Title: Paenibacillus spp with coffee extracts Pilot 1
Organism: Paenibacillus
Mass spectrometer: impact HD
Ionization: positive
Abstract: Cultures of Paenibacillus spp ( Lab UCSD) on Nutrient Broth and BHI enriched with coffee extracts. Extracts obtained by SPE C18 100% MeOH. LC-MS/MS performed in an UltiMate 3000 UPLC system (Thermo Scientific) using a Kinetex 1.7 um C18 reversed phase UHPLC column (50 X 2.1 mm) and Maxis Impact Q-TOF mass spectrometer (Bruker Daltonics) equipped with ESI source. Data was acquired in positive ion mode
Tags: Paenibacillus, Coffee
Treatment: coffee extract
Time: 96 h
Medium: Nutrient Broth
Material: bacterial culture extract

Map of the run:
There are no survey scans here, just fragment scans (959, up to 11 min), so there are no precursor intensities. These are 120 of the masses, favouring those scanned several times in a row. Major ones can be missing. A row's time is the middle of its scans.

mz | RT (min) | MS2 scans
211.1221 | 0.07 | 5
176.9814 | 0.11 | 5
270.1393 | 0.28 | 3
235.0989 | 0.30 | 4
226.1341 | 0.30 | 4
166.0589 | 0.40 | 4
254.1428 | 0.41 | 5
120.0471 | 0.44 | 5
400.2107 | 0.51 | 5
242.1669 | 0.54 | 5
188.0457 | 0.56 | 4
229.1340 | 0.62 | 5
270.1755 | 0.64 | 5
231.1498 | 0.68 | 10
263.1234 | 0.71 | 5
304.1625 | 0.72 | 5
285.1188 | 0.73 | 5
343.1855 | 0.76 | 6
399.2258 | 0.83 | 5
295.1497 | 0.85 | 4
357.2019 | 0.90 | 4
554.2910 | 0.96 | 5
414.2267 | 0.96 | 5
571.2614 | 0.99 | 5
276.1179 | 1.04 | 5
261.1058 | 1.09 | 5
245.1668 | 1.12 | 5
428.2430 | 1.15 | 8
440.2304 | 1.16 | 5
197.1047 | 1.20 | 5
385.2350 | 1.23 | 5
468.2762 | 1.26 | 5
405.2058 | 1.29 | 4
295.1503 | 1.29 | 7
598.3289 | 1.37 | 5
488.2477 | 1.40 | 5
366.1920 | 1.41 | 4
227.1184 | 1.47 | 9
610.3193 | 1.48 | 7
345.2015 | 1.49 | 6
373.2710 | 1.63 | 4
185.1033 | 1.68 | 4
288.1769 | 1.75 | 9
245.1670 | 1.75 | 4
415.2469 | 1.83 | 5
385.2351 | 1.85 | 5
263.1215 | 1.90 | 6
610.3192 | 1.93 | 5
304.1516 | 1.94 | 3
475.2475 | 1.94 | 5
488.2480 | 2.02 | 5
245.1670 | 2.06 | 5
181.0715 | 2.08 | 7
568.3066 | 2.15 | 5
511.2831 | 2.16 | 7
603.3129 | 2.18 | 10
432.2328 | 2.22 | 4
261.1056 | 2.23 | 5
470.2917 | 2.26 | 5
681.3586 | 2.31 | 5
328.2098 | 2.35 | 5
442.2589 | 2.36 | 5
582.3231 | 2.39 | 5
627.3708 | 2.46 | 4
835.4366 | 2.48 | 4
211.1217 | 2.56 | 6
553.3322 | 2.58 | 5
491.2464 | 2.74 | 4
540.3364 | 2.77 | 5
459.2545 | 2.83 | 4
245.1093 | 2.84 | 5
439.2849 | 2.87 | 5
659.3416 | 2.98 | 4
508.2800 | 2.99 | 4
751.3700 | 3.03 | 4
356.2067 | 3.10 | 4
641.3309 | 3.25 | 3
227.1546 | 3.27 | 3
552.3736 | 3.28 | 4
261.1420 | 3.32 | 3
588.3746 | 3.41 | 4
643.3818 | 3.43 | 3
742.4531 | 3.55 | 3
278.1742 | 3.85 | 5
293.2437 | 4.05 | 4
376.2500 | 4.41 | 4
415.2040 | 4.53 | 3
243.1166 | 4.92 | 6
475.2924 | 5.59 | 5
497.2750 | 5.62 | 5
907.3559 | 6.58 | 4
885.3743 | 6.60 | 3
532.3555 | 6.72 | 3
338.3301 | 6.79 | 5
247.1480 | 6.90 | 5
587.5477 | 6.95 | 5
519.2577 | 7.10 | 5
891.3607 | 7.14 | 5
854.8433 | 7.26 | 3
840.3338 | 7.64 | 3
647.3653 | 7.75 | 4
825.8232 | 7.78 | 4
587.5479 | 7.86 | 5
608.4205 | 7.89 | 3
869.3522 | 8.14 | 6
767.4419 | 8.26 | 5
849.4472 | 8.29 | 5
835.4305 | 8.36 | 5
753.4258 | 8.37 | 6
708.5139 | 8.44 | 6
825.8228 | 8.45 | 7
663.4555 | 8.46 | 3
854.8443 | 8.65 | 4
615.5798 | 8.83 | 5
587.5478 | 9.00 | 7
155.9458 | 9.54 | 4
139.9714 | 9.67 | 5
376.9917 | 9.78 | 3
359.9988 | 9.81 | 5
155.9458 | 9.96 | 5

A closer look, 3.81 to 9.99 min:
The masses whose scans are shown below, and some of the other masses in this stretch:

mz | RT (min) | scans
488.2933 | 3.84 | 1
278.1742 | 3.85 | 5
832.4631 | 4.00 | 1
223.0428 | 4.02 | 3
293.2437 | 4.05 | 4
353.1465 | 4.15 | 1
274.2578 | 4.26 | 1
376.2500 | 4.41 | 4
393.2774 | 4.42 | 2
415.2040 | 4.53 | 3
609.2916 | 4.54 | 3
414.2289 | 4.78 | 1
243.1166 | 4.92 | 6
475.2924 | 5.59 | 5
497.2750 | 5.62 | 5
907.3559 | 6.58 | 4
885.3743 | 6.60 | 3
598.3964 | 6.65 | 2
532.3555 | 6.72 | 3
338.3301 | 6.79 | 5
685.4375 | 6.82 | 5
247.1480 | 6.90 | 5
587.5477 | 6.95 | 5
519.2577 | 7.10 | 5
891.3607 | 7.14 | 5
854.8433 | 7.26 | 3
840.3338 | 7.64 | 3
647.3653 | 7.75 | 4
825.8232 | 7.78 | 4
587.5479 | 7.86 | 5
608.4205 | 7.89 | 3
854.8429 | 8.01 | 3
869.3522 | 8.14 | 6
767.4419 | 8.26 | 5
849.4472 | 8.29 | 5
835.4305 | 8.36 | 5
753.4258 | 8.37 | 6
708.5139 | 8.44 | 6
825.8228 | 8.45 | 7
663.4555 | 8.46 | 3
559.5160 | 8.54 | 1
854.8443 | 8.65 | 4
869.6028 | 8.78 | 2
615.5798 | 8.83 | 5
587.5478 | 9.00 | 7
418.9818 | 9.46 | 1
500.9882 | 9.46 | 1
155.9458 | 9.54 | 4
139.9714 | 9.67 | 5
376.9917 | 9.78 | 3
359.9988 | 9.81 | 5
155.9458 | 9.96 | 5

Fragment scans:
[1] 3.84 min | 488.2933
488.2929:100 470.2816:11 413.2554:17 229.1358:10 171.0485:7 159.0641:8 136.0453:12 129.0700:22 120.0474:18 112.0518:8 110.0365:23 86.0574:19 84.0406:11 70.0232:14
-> Mass differences fit H2O to 470.2816. No formula scored well. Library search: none.

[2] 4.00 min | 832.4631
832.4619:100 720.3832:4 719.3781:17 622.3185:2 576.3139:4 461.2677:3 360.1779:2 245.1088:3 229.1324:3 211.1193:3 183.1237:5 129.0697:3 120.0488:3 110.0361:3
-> No formula scored well. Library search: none.

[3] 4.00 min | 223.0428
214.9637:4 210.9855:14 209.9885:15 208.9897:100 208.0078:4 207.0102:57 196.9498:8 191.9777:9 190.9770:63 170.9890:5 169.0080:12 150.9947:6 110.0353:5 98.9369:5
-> Likely inorganic or metal-containing ion. This scan alone may not settle the call. (p = 0.75)

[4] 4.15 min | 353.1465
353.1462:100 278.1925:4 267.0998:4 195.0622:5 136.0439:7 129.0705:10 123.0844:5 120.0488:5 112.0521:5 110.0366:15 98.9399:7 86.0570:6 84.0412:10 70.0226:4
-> No formula scored well. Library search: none.

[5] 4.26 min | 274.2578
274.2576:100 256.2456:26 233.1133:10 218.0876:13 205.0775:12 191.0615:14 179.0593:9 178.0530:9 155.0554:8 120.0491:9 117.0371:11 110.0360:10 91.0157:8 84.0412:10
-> Mass differences fit H2O to 256.2456. No formula scored well. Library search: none.

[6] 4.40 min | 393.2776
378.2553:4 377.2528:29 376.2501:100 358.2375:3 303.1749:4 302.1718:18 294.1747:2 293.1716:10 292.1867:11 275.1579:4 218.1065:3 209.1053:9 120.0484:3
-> Mass differences fit NH3 to 376.2501. Tentative formulas, best first: C19H41N2O4S+ 0.49; C22H37N2O4+ 0.28. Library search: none.

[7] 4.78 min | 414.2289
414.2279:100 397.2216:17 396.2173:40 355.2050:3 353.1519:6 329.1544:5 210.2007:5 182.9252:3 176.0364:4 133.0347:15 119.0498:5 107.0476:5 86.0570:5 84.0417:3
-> Best ion formula, uncertain: C24H32NO5+.

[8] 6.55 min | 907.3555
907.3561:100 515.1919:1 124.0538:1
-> Best ion formula, uncertain: C42H60NaO20+. This scan alone may not settle the call. (p = 0.70).
Assigned peaks: 907.3561 = C42H60NaO20+ precursor; 515.1919 = C27H31O10+

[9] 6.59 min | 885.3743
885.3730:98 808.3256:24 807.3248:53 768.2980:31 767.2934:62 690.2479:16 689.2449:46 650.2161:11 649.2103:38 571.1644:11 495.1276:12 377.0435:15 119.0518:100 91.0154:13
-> Best ion formula, uncertain: C42H61O20+. This ion alone may not settle the call.

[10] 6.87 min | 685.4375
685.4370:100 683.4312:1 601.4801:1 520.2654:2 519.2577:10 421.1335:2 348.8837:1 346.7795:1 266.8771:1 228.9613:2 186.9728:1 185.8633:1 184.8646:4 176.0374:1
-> Best ion formula, uncertain: C42H63NaO4P+. This ion alone may not settle the call.

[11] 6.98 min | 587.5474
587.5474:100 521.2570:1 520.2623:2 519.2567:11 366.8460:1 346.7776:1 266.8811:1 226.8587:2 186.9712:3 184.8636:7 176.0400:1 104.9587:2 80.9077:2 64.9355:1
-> Likely inorganic or metal-containing ion. This scan alone may not settle the call. (p = 0.78)

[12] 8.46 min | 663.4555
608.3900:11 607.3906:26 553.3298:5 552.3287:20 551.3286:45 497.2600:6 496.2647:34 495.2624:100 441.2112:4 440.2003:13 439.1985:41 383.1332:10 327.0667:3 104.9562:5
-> Best ion formula, uncertain: C42H64O4P+. This spectrum alone may not be enough to confirm it.

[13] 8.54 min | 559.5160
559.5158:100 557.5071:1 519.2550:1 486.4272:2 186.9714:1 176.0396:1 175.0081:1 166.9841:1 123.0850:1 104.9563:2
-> Likely inorganic or metal-containing ion. This scan alone may not settle the call. (p = 0.78)

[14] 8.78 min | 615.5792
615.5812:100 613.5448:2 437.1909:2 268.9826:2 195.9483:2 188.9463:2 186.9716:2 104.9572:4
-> Likely inorganic or metal-containing ion. (p = 0.65)

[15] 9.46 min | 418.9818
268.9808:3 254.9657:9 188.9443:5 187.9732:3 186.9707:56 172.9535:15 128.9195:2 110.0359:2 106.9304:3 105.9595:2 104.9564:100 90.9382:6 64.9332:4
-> Likely inorganic or metal-containing ion. (p = 0.80)

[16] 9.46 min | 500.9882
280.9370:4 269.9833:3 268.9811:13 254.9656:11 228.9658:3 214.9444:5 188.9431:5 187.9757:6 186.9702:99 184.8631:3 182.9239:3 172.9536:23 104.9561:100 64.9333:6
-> Likely inorganic or metal-containing ion. (p = 0.80)

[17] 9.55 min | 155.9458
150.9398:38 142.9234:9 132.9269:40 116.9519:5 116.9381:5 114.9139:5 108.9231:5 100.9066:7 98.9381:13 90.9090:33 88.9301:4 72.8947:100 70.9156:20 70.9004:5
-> Likely inorganic or metal-containing ion. (p = 0.80)

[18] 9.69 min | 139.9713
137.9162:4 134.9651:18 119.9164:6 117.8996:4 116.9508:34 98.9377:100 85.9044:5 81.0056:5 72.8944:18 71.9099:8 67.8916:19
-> Likely inorganic or metal-containing ion. (p = 0.80)

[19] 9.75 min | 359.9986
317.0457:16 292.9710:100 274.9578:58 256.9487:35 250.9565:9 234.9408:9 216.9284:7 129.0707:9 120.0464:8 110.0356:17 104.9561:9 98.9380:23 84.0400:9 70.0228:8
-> Likely inorganic or metal-containing ion. (p = 0.80)

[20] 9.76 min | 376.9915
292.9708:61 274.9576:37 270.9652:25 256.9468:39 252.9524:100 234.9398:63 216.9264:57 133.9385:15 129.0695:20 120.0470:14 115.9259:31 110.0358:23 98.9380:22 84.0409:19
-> Likely inorganic or metal-containing ion. (p = 0.80)

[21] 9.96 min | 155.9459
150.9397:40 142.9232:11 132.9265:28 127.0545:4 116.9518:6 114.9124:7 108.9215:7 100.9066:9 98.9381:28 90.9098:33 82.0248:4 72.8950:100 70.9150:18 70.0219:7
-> Likely inorganic or metal-containing ion. (p = 0.80)

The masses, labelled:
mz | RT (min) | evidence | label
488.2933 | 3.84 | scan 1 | unknown
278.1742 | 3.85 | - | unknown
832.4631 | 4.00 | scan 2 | unknown
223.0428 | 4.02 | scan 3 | probably an inorganic or metal-containing ion
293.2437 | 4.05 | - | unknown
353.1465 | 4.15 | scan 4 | unknown
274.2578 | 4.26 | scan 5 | unknown
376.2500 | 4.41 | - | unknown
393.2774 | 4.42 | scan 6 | unknown
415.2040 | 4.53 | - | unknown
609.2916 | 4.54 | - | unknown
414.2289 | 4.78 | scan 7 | tentatively C24H32NO5+
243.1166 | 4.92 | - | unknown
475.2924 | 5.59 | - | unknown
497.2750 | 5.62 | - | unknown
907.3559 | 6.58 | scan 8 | tentatively C42H60NaO20+
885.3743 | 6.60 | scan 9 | tentatively C42H61O20+
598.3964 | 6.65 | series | probably an ethoxylated polymer, one of a series with steps of C2H4O
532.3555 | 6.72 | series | probably an ethoxylated polymer, one of a series with steps of C2H4O
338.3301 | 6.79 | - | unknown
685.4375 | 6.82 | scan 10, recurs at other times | tentatively C42H63NaO4P+ (perhaps background, or a peak's tail)
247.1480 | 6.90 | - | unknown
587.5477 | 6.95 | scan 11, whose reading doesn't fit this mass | unknown
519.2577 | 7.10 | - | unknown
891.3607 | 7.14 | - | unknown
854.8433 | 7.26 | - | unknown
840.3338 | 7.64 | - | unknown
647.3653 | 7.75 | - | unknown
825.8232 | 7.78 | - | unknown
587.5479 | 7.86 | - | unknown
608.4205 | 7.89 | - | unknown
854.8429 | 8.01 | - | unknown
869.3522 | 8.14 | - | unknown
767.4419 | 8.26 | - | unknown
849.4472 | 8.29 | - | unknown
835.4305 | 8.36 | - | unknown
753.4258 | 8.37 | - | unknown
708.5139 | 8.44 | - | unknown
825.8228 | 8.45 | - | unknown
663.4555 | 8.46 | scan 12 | tentatively C42H64O4P+
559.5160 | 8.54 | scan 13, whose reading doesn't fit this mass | unknown
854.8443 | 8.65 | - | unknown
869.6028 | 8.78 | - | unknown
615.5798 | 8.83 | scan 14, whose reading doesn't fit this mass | unknown
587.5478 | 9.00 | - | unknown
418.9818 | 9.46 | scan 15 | probably an inorganic or metal-containing ion
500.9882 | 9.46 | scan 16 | probably an inorganic or metal-containing ion
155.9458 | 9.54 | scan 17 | probably an inorganic or metal-containing ion
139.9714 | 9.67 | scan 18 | probably an inorganic or metal-containing ion
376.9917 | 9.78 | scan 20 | probably an inorganic or metal-containing ion
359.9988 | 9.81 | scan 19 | probably an inorganic or metal-containing ion
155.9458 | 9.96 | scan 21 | probably an inorganic or metal-containing ion